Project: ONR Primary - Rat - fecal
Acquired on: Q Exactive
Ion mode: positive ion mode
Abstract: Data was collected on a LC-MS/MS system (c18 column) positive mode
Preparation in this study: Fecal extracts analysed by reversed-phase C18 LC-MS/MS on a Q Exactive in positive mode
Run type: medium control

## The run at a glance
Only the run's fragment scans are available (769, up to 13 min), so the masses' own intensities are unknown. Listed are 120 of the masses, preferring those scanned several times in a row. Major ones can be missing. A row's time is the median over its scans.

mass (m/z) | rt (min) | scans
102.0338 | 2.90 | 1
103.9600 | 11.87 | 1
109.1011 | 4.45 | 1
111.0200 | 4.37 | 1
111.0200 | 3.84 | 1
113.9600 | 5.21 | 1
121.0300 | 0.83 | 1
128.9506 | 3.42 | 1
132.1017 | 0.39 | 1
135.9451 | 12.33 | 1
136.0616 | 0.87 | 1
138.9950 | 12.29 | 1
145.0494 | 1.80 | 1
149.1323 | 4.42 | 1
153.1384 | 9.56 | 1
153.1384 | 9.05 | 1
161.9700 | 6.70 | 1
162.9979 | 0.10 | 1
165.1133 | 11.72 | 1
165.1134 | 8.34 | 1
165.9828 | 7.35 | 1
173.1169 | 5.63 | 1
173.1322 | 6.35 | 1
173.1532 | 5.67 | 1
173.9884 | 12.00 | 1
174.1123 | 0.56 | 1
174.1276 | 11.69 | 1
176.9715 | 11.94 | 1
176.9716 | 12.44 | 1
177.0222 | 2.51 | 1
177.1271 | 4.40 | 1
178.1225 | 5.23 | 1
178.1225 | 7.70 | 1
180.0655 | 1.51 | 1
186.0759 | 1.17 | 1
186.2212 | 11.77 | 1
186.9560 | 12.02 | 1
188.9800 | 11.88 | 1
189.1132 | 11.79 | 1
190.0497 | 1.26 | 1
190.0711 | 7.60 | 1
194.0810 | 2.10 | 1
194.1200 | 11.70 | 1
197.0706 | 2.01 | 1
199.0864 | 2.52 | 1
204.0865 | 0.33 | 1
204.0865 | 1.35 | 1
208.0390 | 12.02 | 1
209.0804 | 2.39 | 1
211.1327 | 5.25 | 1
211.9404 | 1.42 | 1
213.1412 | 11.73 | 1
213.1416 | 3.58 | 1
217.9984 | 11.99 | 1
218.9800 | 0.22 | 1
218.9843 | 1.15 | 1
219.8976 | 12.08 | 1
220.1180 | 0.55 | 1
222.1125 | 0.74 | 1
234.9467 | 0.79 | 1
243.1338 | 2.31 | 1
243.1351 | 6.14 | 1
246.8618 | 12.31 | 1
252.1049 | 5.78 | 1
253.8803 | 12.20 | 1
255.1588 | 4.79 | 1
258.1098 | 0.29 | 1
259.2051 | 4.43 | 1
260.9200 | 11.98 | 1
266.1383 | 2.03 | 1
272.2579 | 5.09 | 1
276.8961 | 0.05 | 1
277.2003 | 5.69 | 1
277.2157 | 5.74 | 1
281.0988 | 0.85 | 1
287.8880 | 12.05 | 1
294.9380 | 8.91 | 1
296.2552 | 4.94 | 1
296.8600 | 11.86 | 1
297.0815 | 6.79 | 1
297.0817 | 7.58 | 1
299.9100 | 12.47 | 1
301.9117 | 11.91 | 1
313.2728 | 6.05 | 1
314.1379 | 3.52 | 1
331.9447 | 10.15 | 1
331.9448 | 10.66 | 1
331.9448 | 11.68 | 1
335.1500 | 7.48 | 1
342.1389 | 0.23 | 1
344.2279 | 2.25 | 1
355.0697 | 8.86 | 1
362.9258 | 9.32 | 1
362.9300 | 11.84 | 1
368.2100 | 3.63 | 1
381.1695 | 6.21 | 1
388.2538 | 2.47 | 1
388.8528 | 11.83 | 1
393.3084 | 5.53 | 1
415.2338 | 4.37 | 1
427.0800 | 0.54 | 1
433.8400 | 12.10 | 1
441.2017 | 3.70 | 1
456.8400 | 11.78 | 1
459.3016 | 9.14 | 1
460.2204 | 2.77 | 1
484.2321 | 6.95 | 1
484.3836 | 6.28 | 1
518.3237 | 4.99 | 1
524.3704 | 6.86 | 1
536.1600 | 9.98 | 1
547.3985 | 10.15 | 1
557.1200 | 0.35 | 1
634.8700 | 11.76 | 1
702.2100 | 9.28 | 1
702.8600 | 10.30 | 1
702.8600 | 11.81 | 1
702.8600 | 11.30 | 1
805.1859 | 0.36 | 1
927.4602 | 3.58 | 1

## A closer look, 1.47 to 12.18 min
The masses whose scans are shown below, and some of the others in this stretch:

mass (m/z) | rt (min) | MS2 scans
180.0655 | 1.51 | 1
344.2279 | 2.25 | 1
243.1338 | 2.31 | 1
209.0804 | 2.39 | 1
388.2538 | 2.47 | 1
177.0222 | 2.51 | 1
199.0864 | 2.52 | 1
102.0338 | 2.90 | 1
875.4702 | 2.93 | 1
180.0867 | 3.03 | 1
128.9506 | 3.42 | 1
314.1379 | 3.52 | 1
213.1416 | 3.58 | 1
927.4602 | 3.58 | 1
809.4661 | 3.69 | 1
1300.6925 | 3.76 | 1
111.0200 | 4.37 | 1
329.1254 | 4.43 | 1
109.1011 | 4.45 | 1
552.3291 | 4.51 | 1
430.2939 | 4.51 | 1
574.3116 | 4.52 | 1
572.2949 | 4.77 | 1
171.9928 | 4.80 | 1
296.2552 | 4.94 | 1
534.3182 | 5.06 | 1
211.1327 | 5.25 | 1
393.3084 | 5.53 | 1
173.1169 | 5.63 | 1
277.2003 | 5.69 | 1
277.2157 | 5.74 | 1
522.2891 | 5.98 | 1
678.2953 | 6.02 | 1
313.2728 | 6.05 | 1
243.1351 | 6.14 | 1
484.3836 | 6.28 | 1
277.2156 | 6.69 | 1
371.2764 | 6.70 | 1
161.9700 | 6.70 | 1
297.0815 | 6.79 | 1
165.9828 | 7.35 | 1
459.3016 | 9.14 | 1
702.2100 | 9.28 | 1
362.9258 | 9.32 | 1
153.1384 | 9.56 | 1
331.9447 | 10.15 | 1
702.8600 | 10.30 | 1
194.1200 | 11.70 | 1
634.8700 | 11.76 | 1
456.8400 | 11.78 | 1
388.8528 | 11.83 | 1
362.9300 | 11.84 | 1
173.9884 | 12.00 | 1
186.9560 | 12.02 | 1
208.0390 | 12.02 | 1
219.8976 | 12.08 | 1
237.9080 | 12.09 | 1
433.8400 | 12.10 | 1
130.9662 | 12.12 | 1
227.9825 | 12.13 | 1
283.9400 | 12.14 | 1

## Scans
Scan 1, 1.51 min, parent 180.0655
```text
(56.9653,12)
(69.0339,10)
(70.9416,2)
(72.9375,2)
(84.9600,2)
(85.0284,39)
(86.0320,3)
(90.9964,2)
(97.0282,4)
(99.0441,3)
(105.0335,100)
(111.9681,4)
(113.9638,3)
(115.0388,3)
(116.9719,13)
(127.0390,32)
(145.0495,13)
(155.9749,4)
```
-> Mass differences fit C2H5NO2 to 105.0335. Ranked ion formulas (unconfirmed): C9H10NO3+, score 0.91. Top candidate: [M+H]+ of C9H9NO3. Assuming C9H10NO3+: fragment formulas: 127.0390 C6H7O3+, 105.0335 C7H5O+, 97.0282 C5H5O2+, 85.0284 C4H5O2+, 69.0339 C4H5O+. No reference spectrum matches.

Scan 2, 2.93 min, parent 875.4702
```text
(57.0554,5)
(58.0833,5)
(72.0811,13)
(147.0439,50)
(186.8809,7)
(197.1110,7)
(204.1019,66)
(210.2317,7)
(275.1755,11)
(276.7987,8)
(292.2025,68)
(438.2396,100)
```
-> Ion formula probably C50H63N6O8+. Estimated probability 0.67.
Assigned peaks: m/z 438.2396 C25H32N3O4+; m/z 292.2025 C16H26N3O2+; m/z 275.1755 C16H23N2O2+; m/z 204.1019 C12H14NO2+; m/z 147.0439 C9H7O2+; m/z 72.0811 C4H10N+

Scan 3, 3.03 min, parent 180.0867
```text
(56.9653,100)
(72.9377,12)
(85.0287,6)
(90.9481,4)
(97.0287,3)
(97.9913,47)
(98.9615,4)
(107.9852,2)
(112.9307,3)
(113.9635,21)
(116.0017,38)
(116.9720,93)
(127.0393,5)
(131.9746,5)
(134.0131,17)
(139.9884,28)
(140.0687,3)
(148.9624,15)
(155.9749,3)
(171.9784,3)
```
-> Formula: undetermined. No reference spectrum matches.

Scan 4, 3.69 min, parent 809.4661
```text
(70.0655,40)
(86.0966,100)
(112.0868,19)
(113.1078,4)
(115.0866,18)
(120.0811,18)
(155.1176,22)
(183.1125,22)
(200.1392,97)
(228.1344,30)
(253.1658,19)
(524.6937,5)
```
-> By mass alone: 155.1176 C8H15N2O+, 120.0811 C8H10N+, 115.0866 C5H11N2O+, 112.0868 C5H10N3+, 86.0966 C5H12N+, 70.0655 C4H8N+. Often a marker: 120.0811 (phenylalanine immonium), 86.0966 (leucine or isoleucine immonium), 70.0655 (proline immonium); isomers are possible. Formula: undetermined. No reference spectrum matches.

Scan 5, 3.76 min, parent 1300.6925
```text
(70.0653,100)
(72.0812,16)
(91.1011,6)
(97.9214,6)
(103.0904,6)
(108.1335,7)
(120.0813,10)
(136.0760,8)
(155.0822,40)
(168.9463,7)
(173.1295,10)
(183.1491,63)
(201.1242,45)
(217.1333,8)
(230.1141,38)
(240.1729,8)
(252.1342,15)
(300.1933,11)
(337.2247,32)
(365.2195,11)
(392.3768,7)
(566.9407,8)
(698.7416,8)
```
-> Ion formula probably C64H94N13O16+. Estimated probability 0.59.
Assigned peaks: m/z 337.2247 C19H31NO4+•; m/z 300.1933 C15H22N7+; m/z 252.1342 C12H18N3O3+; m/z 217.1333 C13H17N2O+; m/z 201.1242 C9H17N2O3+; m/z 183.1491 C10H19N2O+; m/z 155.0822 C7H11N2O2+; m/z 136.0760 C8H10NO+; m/z 120.0813 C8H10N+; m/z 72.0812 C4H10N+; m/z 70.0653 C4H8N+

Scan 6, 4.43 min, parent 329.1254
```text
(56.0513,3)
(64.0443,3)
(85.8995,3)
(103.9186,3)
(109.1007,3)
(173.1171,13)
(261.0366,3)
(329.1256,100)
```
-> By mass alone: 173.1171 C9H17O3+, 109.1007 C8H13+. Formula: undetermined. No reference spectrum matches.

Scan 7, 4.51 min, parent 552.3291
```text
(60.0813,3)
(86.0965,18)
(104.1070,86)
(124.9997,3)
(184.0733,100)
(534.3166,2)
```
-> Tentatively the lipid LPC 18:2;O2 (C26H50NO9P, [M+H]+). Estimated probability 0.91.
Assigned peaks: m/z 184.0733 C5H15NO4P+; m/z 104.1070 C5H14NO+; m/z 86.0965 C5H12N+

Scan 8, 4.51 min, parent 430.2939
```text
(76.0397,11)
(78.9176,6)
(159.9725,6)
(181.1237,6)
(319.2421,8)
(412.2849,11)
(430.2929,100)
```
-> Ion formula probably C26H40NO4+. Estimated probability 0.50.
Assigned peaks: m/z 430.2929 C26H40NO4+ precursor; m/z 412.2849 C26H38NO3+ (H2O lost); m/z 319.2421 C24H31+; m/z 76.0397 C2H6NO2+

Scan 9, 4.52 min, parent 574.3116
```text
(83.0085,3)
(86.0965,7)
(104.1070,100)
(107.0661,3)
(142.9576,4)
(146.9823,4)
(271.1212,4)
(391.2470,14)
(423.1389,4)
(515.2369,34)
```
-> Appears at about the same time as scan 7, and the two masses fit one molecule, C26H50NO9P, as [M+H]+ there and [M+Na]+ here. Tentatively the lipid LPC 18:2;O2 (C26H50NO9P, [M+Na]+). Estimated probability 0.79.
Assigned peaks: m/z 515.2369 C23H41NaO9P+ (C3H9N lost); m/z 391.2470 C23H35O5+; m/z 104.1070 C5H14NO+; m/z 86.0965 C5H12N+

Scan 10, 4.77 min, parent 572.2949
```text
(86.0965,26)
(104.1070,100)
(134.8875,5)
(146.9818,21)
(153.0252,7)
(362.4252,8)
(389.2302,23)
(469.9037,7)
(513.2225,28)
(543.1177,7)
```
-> Ion formula probably C26H48NNaO9P+. Estimated probability 0.56.
Assigned peaks: m/z 513.2225 C23H39NaO9P+ (C3H9N lost); m/z 146.9818 C2H5NaO4P+; m/z 104.1070 C5H14NO+; m/z 86.0965 C5H12N+

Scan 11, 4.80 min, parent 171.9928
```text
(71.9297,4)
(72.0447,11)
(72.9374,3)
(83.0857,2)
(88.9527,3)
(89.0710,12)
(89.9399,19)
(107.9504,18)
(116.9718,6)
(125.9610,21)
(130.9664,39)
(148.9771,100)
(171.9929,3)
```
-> Likely inorganic or metal-containing ion. Estimated probability 0.80.

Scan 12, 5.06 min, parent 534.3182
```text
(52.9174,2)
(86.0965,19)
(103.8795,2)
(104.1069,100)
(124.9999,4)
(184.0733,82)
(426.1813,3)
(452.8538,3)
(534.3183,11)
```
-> Probably PC 18:2, C26H48NO8P, as [M+H]+. Estimated probability 0.88.
Assigned peaks: m/z 534.3183 C26H49NO8P+ precursor; m/z 184.0733 C5H15NO4P+; m/z 104.1069 C5H14NO+; m/z 86.0965 C5H12N+

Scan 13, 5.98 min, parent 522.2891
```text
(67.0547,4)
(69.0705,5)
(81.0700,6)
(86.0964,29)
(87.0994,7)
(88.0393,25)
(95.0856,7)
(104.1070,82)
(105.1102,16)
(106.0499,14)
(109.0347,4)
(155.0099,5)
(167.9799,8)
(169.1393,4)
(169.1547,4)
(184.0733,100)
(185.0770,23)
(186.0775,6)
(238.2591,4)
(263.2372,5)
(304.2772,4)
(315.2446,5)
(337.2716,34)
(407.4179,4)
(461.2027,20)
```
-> By mass alone: 106.0499 C3H8NO3+, 104.1070 C5H14NO+, 95.0856 C7H11+, 88.0393 C3H6NO2+, 86.0964 C5H12N+, 81.0700 C6H9+, 69.0705 C5H9+. Often a marker: 104.1070 (choline); isomers are possible. Formula: undetermined. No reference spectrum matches.

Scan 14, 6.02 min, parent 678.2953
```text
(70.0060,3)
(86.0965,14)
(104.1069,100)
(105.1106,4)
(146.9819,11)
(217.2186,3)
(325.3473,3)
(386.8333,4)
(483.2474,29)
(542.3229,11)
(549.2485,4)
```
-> By mass alone: 104.1069 C5H14NO+, 86.0965 C5H12N+. Often a marker: 104.1069 (choline); isomers are possible. Formula: undetermined. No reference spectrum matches.

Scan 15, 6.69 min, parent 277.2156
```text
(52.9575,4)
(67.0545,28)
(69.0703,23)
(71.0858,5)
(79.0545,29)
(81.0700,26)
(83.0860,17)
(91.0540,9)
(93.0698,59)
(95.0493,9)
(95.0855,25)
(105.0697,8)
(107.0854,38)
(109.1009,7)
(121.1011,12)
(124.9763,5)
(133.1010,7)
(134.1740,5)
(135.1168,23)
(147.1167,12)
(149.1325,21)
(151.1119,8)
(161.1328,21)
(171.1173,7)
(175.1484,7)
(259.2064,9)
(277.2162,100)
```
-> Probably FA 18:3;O, C18H30O3, as [M+H-H2O]+. Estimated probability 0.70.
Assigned peaks: m/z 277.2162 C18H29O2+ precursor; m/z 259.2064 C18H27O+ (H2O lost); m/z 175.1484 C13H19+; m/z 161.1328 C12H17+; m/z 151.1119 C10H15O+; m/z 149.1325 C11H17+; m/z 147.1167 C11H15+; m/z 135.1168 C10H15+; m/z 133.1010 C10H13+; m/z 121.1011 C9H13+; m/z 109.1009 C8H13+; m/z 107.0854 C8H11+; m/z 105.0697 C8H9+; m/z 95.0855 C7H11+; m/z 95.0493 C6H7O+; m/z 93.0698 C7H9+; m/z 91.0540 C7H7+; m/z 83.0860 C6H11+; m/z 81.0700 C6H9+; m/z 79.0545 C6H7+; m/z 71.0858 C5H11+; m/z 69.0703 C5H9+; m/z 67.0545 C5H7+

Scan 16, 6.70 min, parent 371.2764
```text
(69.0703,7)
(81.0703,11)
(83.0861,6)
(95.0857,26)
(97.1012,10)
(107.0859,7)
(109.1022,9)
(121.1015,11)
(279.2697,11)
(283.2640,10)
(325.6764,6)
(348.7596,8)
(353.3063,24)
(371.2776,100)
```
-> Tentatively 2-[2-[2-(2-undecoxyethoxy)ethoxy]ethoxy]ethanol, CCCCCCCCCCCOCCOCCOCCOCCO or a related isomer (C19H40O5, [M+Na]+). Another ion of the same compound would help confirm this. Estimated probability 0.51.
Assigned peaks: m/z 371.2776 C19H40NaO5+ precursor; m/z 283.2640 C18H35O2+; m/z 121.1015 C9H13+; m/z 107.0859 C8H11+; m/z 97.1012 C7H13+; m/z 95.0857 C7H11+; m/z 83.0861 C6H11+; m/z 81.0703 C6H9+; m/z 69.0703 C5H9+

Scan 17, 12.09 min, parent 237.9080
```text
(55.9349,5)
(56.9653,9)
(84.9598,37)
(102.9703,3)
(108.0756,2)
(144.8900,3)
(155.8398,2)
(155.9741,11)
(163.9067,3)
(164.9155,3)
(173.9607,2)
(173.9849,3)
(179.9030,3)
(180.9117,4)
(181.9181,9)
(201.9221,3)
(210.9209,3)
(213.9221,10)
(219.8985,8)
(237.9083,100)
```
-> Likely inorganic or metal-containing ion. Estimated probability 0.80.

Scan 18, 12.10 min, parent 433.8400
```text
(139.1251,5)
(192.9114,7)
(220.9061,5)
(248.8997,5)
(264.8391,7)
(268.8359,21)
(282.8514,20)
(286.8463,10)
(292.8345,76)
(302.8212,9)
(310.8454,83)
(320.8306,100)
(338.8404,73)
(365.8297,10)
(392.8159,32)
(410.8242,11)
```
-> Likely inorganic or metal-containing ion. Estimated probability 0.80.

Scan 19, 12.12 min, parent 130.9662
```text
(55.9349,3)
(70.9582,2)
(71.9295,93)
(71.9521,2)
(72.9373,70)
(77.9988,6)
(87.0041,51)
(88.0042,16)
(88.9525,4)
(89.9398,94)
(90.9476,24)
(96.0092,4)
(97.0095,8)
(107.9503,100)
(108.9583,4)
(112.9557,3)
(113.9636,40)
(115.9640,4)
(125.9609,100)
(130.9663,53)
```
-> Reads as iron adduct ion (FeC2H5NO2+). Estimated probability 0.97.

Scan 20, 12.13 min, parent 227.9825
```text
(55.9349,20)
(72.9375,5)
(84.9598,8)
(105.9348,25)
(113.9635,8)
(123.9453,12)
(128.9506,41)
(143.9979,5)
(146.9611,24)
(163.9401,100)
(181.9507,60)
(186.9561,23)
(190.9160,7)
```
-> Likely inorganic or metal-containing ion. Estimated probability 0.80.

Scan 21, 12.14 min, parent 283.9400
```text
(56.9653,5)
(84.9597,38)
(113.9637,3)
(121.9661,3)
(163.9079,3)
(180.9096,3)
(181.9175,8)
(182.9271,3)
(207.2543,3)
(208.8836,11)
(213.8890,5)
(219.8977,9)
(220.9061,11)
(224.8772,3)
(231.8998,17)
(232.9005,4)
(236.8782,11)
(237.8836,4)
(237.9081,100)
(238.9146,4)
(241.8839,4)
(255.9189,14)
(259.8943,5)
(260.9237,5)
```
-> Likely inorganic or metal-containing ion. Estimated probability 0.80.

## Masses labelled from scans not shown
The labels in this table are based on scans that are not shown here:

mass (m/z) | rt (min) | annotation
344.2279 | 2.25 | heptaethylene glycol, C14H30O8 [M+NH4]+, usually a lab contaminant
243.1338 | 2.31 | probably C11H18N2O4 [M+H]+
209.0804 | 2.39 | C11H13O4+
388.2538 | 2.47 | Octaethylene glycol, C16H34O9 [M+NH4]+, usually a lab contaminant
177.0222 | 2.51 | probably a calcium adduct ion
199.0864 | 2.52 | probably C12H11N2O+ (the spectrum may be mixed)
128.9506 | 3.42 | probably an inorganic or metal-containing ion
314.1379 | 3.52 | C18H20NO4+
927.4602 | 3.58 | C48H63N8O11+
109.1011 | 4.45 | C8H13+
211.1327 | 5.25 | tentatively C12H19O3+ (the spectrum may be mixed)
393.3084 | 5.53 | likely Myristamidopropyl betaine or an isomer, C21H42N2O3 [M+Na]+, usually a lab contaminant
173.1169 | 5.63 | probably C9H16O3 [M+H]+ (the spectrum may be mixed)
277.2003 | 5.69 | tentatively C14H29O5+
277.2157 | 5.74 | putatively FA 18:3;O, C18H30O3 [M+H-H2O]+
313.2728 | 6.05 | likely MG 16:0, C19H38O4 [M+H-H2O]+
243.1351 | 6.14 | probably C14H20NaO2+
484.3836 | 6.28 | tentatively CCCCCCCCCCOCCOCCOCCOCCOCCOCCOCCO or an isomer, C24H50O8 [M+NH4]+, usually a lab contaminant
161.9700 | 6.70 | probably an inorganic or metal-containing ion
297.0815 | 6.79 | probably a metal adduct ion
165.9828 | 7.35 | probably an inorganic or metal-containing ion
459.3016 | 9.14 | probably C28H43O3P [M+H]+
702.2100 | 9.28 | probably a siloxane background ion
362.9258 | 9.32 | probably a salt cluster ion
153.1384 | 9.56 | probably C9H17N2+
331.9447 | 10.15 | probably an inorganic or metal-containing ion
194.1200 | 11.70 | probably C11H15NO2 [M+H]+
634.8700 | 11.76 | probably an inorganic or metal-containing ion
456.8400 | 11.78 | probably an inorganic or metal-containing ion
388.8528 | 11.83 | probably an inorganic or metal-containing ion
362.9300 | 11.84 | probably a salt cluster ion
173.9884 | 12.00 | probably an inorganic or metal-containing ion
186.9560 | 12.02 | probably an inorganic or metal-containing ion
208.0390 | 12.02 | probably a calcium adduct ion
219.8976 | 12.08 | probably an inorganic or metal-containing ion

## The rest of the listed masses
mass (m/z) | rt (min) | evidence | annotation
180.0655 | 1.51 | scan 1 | unknown
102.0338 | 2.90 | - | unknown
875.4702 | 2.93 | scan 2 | tentatively C50H63N6O8+
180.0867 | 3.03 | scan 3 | unknown
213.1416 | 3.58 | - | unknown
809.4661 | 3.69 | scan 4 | unknown
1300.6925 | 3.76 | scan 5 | tentatively C64H94N13O16+
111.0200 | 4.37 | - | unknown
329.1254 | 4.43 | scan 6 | unknown
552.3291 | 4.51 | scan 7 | tentatively LPC 18:2;O2, C26H50NO9P [M+H]+
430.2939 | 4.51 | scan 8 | tentatively C26H40NO4+
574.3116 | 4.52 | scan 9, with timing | probably [M+Na]+ of the molecule that gives 552.3291 (tentatively LPC 18:2;O2)
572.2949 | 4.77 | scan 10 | tentatively C26H48NNaO9P+
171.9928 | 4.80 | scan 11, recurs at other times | probably an inorganic or metal-containing ion (perhaps background, or a peak's tail)
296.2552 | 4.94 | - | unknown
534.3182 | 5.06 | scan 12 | likely PC 18:2, C26H48NO8P [M+H]+
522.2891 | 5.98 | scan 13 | unknown
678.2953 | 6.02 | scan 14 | unknown
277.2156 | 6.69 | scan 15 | likely FA 18:3;O, C18H30O3 [M+H-H2O]+
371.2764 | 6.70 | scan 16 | tentatively 2-[2-[2-(2-undecoxyethoxy)ethoxy]ethoxy]ethanol or an isomer, C19H40O5 [M+Na]+, usually a lab contaminant
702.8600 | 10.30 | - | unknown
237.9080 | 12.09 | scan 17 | probably an inorganic or metal-containing ion
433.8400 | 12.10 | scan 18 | probably an inorganic or metal-containing ion
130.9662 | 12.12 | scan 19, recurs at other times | probably an iron adduct ion (perhaps background, or a peak's tail)
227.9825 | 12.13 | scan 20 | probably an inorganic or metal-containing ion
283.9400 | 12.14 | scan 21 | probably an inorganic or metal-containing ion

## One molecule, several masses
- At 4.51 min, 2 masses probably come from one molecule, tentatively LPC 18:2;O2 (C26H50NO9P): 552.3291 [M+H]+ and 574.3116 [M+Na]+.